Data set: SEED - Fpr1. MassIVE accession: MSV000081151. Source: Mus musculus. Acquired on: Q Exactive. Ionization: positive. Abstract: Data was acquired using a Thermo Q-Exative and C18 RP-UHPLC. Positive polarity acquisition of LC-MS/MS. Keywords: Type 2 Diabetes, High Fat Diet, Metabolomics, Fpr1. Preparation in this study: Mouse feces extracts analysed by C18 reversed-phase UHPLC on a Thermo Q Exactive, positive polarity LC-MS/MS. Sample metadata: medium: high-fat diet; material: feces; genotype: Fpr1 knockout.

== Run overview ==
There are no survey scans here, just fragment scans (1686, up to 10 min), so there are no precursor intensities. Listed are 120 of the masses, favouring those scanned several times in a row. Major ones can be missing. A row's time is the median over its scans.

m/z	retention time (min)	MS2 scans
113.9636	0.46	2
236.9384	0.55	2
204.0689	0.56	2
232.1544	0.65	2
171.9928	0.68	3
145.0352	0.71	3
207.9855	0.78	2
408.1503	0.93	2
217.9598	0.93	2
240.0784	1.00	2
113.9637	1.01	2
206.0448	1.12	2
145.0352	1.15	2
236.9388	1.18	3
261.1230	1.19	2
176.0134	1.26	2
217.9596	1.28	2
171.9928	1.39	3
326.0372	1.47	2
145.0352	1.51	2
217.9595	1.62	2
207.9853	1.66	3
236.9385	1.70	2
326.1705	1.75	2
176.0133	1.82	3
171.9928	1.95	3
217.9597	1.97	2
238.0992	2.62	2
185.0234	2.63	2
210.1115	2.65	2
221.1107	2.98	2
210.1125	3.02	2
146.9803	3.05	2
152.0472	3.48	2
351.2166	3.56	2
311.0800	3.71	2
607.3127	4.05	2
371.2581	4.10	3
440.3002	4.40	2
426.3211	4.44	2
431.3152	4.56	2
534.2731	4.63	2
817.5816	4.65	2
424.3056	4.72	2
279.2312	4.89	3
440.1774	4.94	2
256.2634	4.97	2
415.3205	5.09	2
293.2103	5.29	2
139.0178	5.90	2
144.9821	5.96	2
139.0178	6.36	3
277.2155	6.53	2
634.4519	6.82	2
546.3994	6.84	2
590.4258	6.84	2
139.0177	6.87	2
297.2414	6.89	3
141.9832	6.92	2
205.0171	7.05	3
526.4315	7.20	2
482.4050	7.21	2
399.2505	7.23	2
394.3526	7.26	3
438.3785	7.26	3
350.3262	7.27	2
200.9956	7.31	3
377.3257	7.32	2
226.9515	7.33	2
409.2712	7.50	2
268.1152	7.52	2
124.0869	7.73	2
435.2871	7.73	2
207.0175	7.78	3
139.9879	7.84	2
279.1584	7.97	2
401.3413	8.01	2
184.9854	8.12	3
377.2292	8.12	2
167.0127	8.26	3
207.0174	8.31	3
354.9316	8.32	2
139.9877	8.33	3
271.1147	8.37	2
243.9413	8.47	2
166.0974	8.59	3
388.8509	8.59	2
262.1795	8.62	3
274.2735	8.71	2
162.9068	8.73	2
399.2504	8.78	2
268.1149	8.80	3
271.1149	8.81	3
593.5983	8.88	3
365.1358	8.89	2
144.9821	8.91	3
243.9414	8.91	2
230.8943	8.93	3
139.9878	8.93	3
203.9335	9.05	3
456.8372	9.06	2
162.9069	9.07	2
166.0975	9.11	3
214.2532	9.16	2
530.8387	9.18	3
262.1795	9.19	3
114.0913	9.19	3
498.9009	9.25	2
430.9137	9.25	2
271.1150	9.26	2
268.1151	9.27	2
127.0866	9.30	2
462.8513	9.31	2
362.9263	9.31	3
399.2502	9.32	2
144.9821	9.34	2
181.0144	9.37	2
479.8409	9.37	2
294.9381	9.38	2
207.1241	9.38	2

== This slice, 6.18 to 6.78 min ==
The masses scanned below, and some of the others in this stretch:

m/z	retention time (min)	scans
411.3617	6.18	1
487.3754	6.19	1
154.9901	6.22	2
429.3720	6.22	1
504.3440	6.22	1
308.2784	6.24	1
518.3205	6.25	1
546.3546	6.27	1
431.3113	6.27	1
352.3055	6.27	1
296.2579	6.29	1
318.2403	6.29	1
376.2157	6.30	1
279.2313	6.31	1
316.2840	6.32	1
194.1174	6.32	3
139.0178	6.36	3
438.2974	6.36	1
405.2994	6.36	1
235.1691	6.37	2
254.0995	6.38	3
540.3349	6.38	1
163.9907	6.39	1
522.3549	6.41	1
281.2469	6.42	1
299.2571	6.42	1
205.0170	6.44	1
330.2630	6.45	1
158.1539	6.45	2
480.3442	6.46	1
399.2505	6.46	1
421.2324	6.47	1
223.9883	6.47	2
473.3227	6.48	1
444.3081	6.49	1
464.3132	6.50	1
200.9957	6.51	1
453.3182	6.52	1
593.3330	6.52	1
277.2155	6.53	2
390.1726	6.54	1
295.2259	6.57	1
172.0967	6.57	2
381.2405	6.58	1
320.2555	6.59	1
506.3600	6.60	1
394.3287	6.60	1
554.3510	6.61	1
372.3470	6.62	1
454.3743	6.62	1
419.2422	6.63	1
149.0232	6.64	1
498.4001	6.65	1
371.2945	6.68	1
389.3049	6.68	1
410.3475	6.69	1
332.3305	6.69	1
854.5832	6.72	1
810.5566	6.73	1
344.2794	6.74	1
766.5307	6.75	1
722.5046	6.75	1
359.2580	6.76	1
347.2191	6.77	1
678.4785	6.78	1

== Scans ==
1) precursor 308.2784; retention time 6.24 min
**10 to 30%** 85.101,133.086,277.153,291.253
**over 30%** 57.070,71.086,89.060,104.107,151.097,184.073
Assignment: Mass differences fit NH3 to 291.253. By mass alone: 151.097 C6H15O4+, 104.107 C5H14NO+, 89.060 C4H9O2+, 85.101 C6H13+, 71.086 C5H11+, 57.070 C4H9+.

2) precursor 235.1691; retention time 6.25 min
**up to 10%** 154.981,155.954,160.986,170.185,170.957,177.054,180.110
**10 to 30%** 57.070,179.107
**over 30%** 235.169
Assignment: Tentatively 3,5-Ditert-butyl-4-hydroxybenzaldehyde, CC(C)(C)c1cc(C=O)cc(C(C)(C)C)c1O (C15H22O2, [M+H]+). Estimated probability 0.69.
Chance of each structure for C15H22O2 [M+H]+:
3,5-Ditert-butyl-4-hydroxybenzaldehyde, CC(C)(C)c1cc(C=O)cc(C(C)(C)C)c1O 0.69
3,5-Di-tert-butylsalicylaldehyde, CC(C)(C)c1cc(C=O)c(O)c(C(C)(C)C)c1 0.19
3,5-Di-tert-butylbenzoic acid, CC(C)(C)c1cc(C(=O)O)cc(C(C)(C)C)c1 0.03
not listed 0.09
Assigned peaks:
235.169 precursor
179.107 C11H15O2+ (C4H8 lost)
57.070 C4H9+ (C11H14O2 lost)

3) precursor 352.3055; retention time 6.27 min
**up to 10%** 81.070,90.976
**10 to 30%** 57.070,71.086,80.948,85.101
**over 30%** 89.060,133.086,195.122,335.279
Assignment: [M+NH4]+ of C18H38O5; a weak lead is 2-[2-[2-(2-decoxyethoxy)ethoxy]ethoxy]ethanol, CCCCCCCCCCOCCOCCOCCOCCO or something close to it. Estimated probability 0.61. Class: Organooxygen compounds.
Assigned peaks:
335.279 C18H39O5+ (NH3 lost)
195.122 C8H19O5+ (C10H23N lost)
85.101 C6H13+
81.070 C6H9+
71.086 C5H11+
57.070 C4H9+

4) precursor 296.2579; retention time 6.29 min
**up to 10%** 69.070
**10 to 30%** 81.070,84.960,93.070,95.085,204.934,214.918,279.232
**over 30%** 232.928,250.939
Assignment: Best ion formula, uncertain: C18H34NO2+. Another ion of the same compound would help confirm this. Much of the strong signal is not assigned to this ion.

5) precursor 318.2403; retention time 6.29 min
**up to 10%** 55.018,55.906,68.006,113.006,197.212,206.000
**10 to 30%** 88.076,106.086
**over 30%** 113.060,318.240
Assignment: By mass alone: 113.060 C6H9O2+, 106.086 C4H12NO2+, 88.076 C4H10NO+, 55.018 C3H3O+.

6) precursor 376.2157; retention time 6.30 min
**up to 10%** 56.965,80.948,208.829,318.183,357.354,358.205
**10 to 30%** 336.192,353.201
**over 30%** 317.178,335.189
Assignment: Tentative formulas, best first: C18H34NO5S+, score 0.33.

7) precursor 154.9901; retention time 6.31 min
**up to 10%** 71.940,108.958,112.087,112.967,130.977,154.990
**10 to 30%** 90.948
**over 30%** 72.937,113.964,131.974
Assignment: Likely inorganic or metal-containing ion. Estimated probability 0.80.

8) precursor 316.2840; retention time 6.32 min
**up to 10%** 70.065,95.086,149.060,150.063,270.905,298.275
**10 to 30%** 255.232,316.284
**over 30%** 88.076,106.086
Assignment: Likely N,N-bis(2-hydroxyethyl)tetradecanamide, CCCCCCCCCCCCCC(=O)N(CCO)CCO or a close isomer (C18H37NO3, [M+H]+). Estimated probability 0.73.
Assigned peaks:
316.284 precursor
255.232 C16H31O2+ (C2H7NO lost)
106.086 C4H12NO2+
88.076 C4H10NO+
70.065 C4H8N+

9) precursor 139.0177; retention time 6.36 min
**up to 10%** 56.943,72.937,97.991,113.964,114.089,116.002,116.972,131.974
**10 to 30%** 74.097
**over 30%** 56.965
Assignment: Likely inorganic or metal-containing ion. Estimated probability 0.80.

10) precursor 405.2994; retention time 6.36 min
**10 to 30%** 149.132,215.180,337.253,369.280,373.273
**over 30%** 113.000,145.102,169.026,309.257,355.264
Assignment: Likely methyl (3alpha)-3-hydroxy-12-oxocholan-24-oate, COC(=O)CCC(C)C1CCC2C3CCC4CC(O)CCC4(C)C3CC(=O)C12C or a close isomer (C25H40O4, [M+H]+). Estimated probability 0.82.
Chance of each structure for C25H40O4 [M+H]+:
methyl (3alpha)-3-hydroxy-12-oxocholan-24-oate, COC(=O)CCC(C)C1CCC2C3CCC4CC(O)CCC4(C)C3CC(=O)C12C 0.31
COC(=O)CCC(C)C1CCC2C3CCC4CCCCC4(C)C3C(O)C(=O)C12C 0.12
COC1CCC2(C)C(CCC3C2CC(=O)C2(C)C(C(C)CCC(=O)O)CCC32)C1 0.08
not listed 0.49
Assigned peaks:
373.273 C24H37O3+ (CH4O lost)
369.280 C25H37O2+ (2 H2O lost)
355.264 C24H35O2+
337.253 C24H33O+
309.257 C23H33+
215.180 C16H23+ (C9H18O4 lost)
149.132 C11H17+
145.102 C11H13+

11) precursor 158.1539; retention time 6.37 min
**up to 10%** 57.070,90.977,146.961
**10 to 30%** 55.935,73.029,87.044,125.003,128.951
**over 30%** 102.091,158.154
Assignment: Ion C9H20NO+, likely [M+H]+ of C9H19NO; structure open.

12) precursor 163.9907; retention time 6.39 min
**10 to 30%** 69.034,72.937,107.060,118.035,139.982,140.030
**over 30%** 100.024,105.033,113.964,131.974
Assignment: Likely iron adduct ion: FeC5H6N3+. Estimated probability 0.88.

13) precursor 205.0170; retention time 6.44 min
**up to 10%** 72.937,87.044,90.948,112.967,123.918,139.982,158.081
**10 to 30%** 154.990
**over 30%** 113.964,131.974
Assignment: Likely inorganic or metal-containing ion. Estimated probability 0.80.

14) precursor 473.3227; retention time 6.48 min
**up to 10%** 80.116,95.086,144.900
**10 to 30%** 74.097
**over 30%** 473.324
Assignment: Composition C27H46NaO5+; not identified further. Another ion of the same compound would help confirm this.

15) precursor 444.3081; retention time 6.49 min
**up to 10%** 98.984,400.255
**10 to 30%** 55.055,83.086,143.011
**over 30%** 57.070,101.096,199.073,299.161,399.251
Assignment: Ion C20H47NO7P+, likely [M+NH4]+ of C20H43O7P; structure open. Estimated probability 0.88.
Assigned peaks:
399.251 C18H40O7P+ (C2H7N lost)
299.161 C12H28O6P+ (C8H19NO lost)
199.073 C6H16O5P+
143.011 C2H8O5P+
101.096 C6H13O+
98.984 H4O4P+
83.086 C6H11+
57.070 C4H9+
55.055 C4H7+

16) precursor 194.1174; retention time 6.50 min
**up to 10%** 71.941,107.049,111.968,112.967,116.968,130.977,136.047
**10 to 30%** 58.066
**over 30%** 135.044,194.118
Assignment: Composition C11H16NO2+; not identified further. A better scan would help confirm this. Estimated probability 0.97.
Chance of each structure for C11H16NO2 [M]+:
(4-carboxyphenyl)methyl-trimethylazanium, C[N+](C)(C)Cc1ccc(C(=O)O)cc1 0.47
not listed 0.53
Assigned peaks:
194.118 precursor
135.044 C8H7O2+ (C3H9N lost)
107.049 C7H7O+ (C4H9NO lost)
58.066 C3H8N+ (C8H8O2 lost)

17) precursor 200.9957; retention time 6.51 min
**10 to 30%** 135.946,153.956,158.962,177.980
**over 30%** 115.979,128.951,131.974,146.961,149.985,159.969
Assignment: Likely inorganic or metal-containing ion. Estimated probability 0.80.

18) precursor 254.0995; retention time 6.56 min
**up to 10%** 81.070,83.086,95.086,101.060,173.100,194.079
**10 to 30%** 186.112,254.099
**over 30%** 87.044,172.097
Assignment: Tentatively 2-[acetyl(2-acetyloxyethyl)amino]ethyl acetate, CC(=O)OCCN(CCOC(C)=O)C(C)=O (C10H17NO5, [M+Na]+). Estimated probability 0.65. Class: Carboxylic acids and derivatives.
Chance of each structure for C10H17NO5 [M+Na]+:
2-[acetyl(2-acetyloxyethyl)amino]ethyl acetate, CC(=O)OCCN(CCOC(C)=O)C(C)=O 0.65
not listed 0.35
Assigned peaks:
254.099 precursor
194.079 C8H13NNaO3+ (C2H4O2 lost)
186.112 C9H16NO3+ (CHNaO2 lost)
172.097 C8H14NO3+ (C2H3NaO2 lost)
101.060 C5H9O2+ (C5H8NNaO3 lost)
95.086 C7H11+ (C3H6NNaO5 lost)
87.044 C4H7O2+ (C6H10NNaO3 lost)

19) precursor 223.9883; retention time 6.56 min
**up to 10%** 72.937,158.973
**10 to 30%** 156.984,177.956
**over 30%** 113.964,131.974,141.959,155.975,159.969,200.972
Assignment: Likely inorganic or metal-containing ion. Estimated probability 0.80.

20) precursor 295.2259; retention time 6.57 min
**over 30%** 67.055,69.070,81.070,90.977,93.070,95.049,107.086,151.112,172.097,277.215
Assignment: Ion C18H31O3+, likely [M+H]+ of C18H30O3; structure open. Estimated probability 0.88.
Assigned peaks:
277.215 C18H29O2+ (H2O lost)
151.112 C10H15O+ (C8H16O2 lost)
107.086 C8H11+ (C10H20O3 lost)
95.049 C6H7O+
93.070 C7H9+
81.070 C6H9+
69.070 C5H9+
67.055 C5H7+

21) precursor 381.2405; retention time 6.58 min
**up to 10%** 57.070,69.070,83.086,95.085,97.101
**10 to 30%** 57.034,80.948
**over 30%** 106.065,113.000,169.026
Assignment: Best ion formula, uncertain: C18H38O6P+. Another ion of the same compound would help confirm this. Estimated probability 0.53.
Assigned peaks:
169.026 C4H10O5P+
113.000 CH6O4P+
97.101 C7H13+
95.085 C7H11+
83.086 C6H11+
69.070 C5H9+
57.070 C4H9+
57.034 C3H5O+

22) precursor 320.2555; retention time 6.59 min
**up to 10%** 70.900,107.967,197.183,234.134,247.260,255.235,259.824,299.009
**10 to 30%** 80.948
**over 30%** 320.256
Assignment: Composition C18H35NNaO2+; not identified further. Another ion of the same compound would help confirm this.

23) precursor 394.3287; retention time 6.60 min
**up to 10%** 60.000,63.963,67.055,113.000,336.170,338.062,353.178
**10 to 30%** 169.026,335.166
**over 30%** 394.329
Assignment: Composition C22H45NNaO3+; not identified further. Another ion of the same compound would help confirm this.

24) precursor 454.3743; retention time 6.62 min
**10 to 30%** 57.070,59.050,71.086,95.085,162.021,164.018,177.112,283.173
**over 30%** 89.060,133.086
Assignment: [M+NH4]+ of C23H48O7; a weak lead is CCCCCCCCCCCOCCOCCOCCOCCOCCOCCO or something close to it. Estimated probability 0.64.
Assigned peaks:
177.112 C8H17O4+
133.086 C6H13O3+
95.085 C7H11+
89.060 C4H9O2+
71.086 C5H11+
59.050 C3H7O+
57.070 C4H9+

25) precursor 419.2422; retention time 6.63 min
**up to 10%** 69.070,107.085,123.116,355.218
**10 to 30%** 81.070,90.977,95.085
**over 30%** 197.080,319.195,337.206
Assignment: Ion C24H35O6+, likely [M+H]+ of C24H34O6; structure open. A better scan would help confirm this. Estimated probability 0.80.
Chance of each structure for C24H34O6 [M+H]+:
COC1=C(OC)C(=O)C(CC=C(C)CCC=C(C)CCCC(C)C(=O)O)=C(C)C1=O (in silico) 0.10
not listed 0.90
Assigned peaks:
197.080 C10H13O4+
123.116 C9H15+
107.085 C8H11+
95.085 C7H11+
81.070 C6H9+
69.070 C5H9+

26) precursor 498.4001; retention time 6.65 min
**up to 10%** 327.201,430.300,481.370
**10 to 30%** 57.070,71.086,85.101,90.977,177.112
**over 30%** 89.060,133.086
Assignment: [M+NH4]+ of C25H52O8; a weak lead is CCCCCCCCCCCOCCOCCOCCOCCOCCOCCOCCO or something close to it. Estimated probability 0.69. Class: Organooxygen compounds.
Assigned peaks:
327.201 C14H31O8+ (C11H25N lost)
177.112 C8H17O4+
133.086 C6H13O3+
89.060 C4H9O2+
85.101 C6H13+
71.086 C5H11+
57.070 C4H9+

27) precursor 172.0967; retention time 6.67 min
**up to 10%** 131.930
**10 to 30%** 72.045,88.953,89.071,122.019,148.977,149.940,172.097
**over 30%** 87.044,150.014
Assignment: Best ion formula, uncertain: C8H14NO3+.

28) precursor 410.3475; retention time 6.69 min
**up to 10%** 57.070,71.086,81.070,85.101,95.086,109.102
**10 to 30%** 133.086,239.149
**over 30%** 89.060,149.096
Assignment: Ion C21H48NO6+, likely [M+NH4]+ of C21H44O6; structure open. Estimated probability 0.72.
Chance of each structure for C21H44O6 [M+NH4]+:
2-[2-[2-[2-(2-undecoxyethoxy)ethoxy]ethoxy]ethoxy]ethanol, CCCCCCCCCCCOCCOCCOCCOCCOCCO 0.24
CCCCCCCCCC(C)OCCOCCOCCOCCOCCO 0.07
CCCCCCCC(C)CCOCCOCCOCCOCCOCCO 0.05
not listed 0.64
Assigned peaks:
239.149 C10H23O6+ (C11H25N lost)
149.096 C10H13O+
95.086 C7H11+
85.101 C6H13+
81.070 C6H9+
71.086 C5H11+

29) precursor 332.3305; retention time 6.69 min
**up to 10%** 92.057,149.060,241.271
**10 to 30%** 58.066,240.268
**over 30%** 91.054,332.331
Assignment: Likely Benzyl-dimethyl-tetradecylammonium, CCCCCCCCCCCCCC[N+](C)(C)Cc1ccccc1 or a close isomer (C23H42N, [M]+). Estimated probability 0.78. Class: Benzene and substituted derivatives.
Assigned peaks:
332.331 precursor
240.268 C16H34N+ (C7H8 lost)
91.054 C7H7+
58.066 C3H8N+

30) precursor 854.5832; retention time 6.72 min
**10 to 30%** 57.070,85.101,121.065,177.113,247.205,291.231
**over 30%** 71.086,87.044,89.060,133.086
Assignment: [M+NH4]+ of C43H80O15; a weak lead is CCCCCCCCCc1ccc(OCCOCCOCCOCCOCCOCCOCCOCCOCCOCCOCCOCCOCCOCCO)cc1 or something close to it. Estimated probability 0.52.
Chance of each structure for C43H80O15 [M+NH4]+:
CCCCCCCCCc1ccc(OCCOCCOCCOCCOCCOCCOCCOCCOCCOCCOCCOCCOCCOCCO)cc1 0.33
CCC(C)CCC(CC)c1ccc(OCCOCCOCCOCCOCCOCCOCCOCCOCCOCCOCCOCCOCCOCCO)cc1 0.06
CCCCCCC(C)(C)c1ccc(OCCOCCOCCOCCOCCOCCOCCOCCOCCOCCOCCOCCOCCOCCO)cc1 0.04
not listed 0.57
Assigned peaks:
291.231 C19H31O2+
247.205 C17H27O+
177.113 C8H17O4+
133.086 C6H13O3+
121.065 C8H9O+
89.060 C4H9O2+
87.044 C4H7O2+
85.101 C6H13+
71.086 C5H11+
57.070 C4H9+

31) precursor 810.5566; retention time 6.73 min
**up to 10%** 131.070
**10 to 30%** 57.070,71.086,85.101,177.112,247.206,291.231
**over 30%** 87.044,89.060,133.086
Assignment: [M+NH4]+ of C41H76O14; a weak lead is CCCCCCCCCc1ccc(OCCOCCOCCOCCOCCOCCOCCOCCOCCOCCOCCOCCOCCO)cc1 or something close to it. Estimated probability 0.52.
Chance of each structure for C41H76O14 [M+NH4]+:
CCCCCCCCCc1ccc(OCCOCCOCCOCCOCCOCCOCCOCCOCCOCCOCCOCCOCCO)cc1 0.23
CCCCCCC(C)(C)c1ccc(OCCOCCOCCOCCOCCOCCOCCOCCOCCOCCOCCOCCOCCO)cc1 0.05
CCC(C)CCC(CC)c1ccc(OCCOCCOCCOCCOCCOCCOCCOCCOCCOCCOCCOCCOCCO)cc1 0.05
CCCCCC(C)(CC)c1ccc(OCCOCCOCCOCCOCCOCCOCCOCCOCCOCCOCCOCCOCCO)cc1 0.03
not listed 0.64
Assigned peaks:
291.231 C19H31O2+
247.206 C17H27O+
177.112 C8H17O4+
133.086 C6H13O3+
131.070 C6H11O3+
89.060 C4H9O2+
87.044 C4H7O2+
85.101 C6H13+
71.086 C5H11+
57.070 C4H9+

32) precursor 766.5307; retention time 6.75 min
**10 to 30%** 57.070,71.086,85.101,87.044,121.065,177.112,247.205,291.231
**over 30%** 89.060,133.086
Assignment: [M+NH4]+ of C39H72O13; a weak lead is CCCCCCCCCc1ccc(OCCOCCOCCOCCOCCOCCOCCOCCOCCOCCOCCOCCO)cc1 or something close to it. Estimated probability 0.52.
Chance of each structure for C39H72O13 [M+NH4]+:
CCCCCCCCCc1ccc(OCCOCCOCCOCCOCCOCCOCCOCCOCCOCCOCCOCCO)cc1 0.33
CCCCCCC(C)(C)c1ccc(OCCOCCOCCOCCOCCOCCOCCOCCOCCOCCOCCOCCO)cc1 0.04
not listed 0.63
Assigned peaks:
291.231 C19H31O2+
247.205 C17H27O+
177.112 C8H17O4+
133.086 C6H13O3+
121.065 C8H9O+
89.060 C4H9O2+
87.044 C4H7O2+
85.101 C6H13+
71.086 C5H11+
57.070 C4H9+

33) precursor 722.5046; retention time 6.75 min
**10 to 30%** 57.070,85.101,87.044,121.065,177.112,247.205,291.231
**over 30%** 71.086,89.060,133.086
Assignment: [M+NH4]+ of C37H68O12; a weak lead is CCCCCCCCCc1ccc(OCCOCCOCCOCCOCCOCCOCCOCCOCCOCCOCCO)cc1 or something close to it. Estimated probability 0.53. Class: Phenol ethers.
Chance of each structure for C37H68O12 [M+NH4]+:
CCCCCCCCCc1ccc(OCCOCCOCCOCCOCCOCCOCCOCCOCCOCCOCCO)cc1 0.37
CCCCCCC(C)(C)c1ccc(OCCOCCOCCOCCOCCOCCOCCOCCOCCOCCOCCO)cc1 0.11
CCC(C)CCC(CC)c1ccc(OCCOCCOCCOCCOCCOCCOCCOCCOCCOCCOCCO)cc1 0.06
not listed 0.46
Assigned peaks:
291.231 C19H31O2+
247.205 C17H27O+
177.112 C8H17O4+
133.086 C6H13O3+
121.065 C8H9O+
89.060 C4H9O2+
87.044 C4H7O2+
85.101 C6H13+
71.086 C5H11+
57.070 C4H9+

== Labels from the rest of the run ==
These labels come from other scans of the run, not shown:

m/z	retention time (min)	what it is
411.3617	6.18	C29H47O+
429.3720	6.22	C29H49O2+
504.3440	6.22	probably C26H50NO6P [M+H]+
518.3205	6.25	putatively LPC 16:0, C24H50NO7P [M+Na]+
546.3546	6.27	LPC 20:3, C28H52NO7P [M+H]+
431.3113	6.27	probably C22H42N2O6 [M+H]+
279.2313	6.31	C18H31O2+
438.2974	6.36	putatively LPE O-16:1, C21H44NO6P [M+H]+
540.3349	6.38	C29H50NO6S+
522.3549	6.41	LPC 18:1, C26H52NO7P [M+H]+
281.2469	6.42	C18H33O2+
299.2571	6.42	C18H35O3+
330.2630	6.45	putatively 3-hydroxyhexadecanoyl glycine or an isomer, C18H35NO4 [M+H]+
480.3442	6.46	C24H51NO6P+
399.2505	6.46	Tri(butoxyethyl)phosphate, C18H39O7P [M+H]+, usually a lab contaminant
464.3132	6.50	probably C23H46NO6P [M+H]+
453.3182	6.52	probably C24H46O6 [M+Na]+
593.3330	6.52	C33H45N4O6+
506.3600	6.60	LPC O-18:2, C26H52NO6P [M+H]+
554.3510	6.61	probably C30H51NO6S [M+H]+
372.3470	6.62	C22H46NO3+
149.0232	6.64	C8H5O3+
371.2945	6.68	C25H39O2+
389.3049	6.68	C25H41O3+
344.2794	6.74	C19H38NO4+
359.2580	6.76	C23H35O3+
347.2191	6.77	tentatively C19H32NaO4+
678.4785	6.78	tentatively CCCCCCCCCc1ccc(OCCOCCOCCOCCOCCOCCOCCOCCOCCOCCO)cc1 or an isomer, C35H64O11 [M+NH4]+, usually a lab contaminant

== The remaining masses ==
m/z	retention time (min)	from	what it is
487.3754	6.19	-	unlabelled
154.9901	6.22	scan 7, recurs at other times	probably an inorganic or metal-containing ion (perhaps background, or a peak's tail)
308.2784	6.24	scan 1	unlabelled
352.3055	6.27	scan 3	tentatively 2-[2-[2-(2-decoxyethoxy)ethoxy]ethoxy]ethanol or an isomer, C18H38O5 [M+NH4]+, usually a lab contaminant
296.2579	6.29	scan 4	tentatively C18H34NO2+ (the spectrum may be mixed)
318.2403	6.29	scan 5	unlabelled
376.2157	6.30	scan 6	unlabelled
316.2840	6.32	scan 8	likely N,N-bis(2-hydroxyethyl)tetradecanamide or an isomer, C18H37NO3 [M+H]+, usually a lab contaminant
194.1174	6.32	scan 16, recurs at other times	probably C11H16NO2+ (perhaps background, or a peak's tail)
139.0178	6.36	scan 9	probably an inorganic or metal-containing ion
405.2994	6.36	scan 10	likely methyl (3alpha)-3-hydroxy-12-oxocholan-24-oate or an isomer, C25H40O4 [M+H]+
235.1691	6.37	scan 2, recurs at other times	tentatively 3,5-Ditert-butyl-4-hydroxybenzaldehyde, C15H22O2 [M+H]+, usually a lab contaminant (perhaps background, or a peak's tail)
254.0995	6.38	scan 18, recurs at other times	tentatively 2-[acetyl(2-acetyloxyethyl)amino]ethyl acetate, C10H17NO5 [M+Na]+, usually a lab contaminant (perhaps background, or a peak's tail)
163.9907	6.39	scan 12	probably an iron adduct ion
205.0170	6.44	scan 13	probably an inorganic or metal-containing ion
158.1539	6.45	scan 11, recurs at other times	probably C9H19NO [M+H]+ (perhaps background, or a peak's tail)
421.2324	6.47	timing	probably [M+Na]+ of the molecule that gives 399.2505 (Tri(butoxyethyl)phosphate), usually a lab contaminant
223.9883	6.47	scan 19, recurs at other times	probably an inorganic or metal-containing ion (perhaps background, or a peak's tail)
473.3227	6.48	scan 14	probably C27H46NaO5+
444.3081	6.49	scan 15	probably C20H43O7P [M+NH4]+
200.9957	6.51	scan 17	probably an inorganic or metal-containing ion
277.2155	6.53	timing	probably [M+H-H2O]+ of the molecule that gives 295.2259 (C18H30O3)
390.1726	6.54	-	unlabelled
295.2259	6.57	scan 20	probably C18H30O3 [M+H]+
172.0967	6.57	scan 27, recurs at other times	tentatively C8H14NO3+ (perhaps background, or a peak's tail)
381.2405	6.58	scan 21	tentatively C18H38O6P+
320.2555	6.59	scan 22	probably C18H35NNaO2+
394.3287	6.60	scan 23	probably C22H45NNaO3+
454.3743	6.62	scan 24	tentatively CCCCCCCCCCCOCCOCCOCCOCCOCCOCCO or an isomer, C23H48O7 [M+NH4]+, usually a lab contaminant
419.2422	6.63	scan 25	probably C24H34O6 [M+H]+
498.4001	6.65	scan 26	tentatively CCCCCCCCCCCOCCOCCOCCOCCOCCOCCOCCO or an isomer, C25H52O8 [M+NH4]+, usually a lab contaminant
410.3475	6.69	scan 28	probably C21H44O6 [M+NH4]+
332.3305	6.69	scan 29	likely Benzyl-dimethyl-tetradecylammonium or an isomer, C23H42N [M]+, usually a lab contaminant
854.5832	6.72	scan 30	tentatively CCCCCCCCCc1ccc(OCCOCCOCCOCCOCCOCCOCCOCCOCCOCCOCCOCCOCCOCCO)cc1 or an isomer, C43H80O15 [M+NH4]+, usually a lab contaminant
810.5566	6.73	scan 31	tentatively CCCCCCCCCc1ccc(OCCOCCOCCOCCOCCOCCOCCOCCOCCOCCOCCOCCOCCO)cc1 or an isomer, C41H76O14 [M+NH4]+, usually a lab contaminant
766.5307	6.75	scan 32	tentatively CCCCCCCCCc1ccc(OCCOCCOCCOCCOCCOCCOCCOCCOCCOCCOCCOCCO)cc1 or an isomer, C39H72O13 [M+NH4]+, usually a lab contaminant
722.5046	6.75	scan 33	tentatively CCCCCCCCCc1ccc(OCCOCCOCCOCCOCCOCCOCCOCCOCCOCCOCCO)cc1 or an isomer, C37H68O12 [M+NH4]+, usually a lab contaminant

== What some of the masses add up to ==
- At 6.46 min, 2 masses probably come from one molecule, Tri(butoxyethyl)phosphate (C18H39O7P), usually a lab contaminant: 399.2505 [M+H]+ and 421.2324 [M+Na]+.
- At 6.57 min, 2 masses probably come from one molecule, C18H30O3: 295.2259 [M+H]+ and 277.2155 [M+H-H2O]+.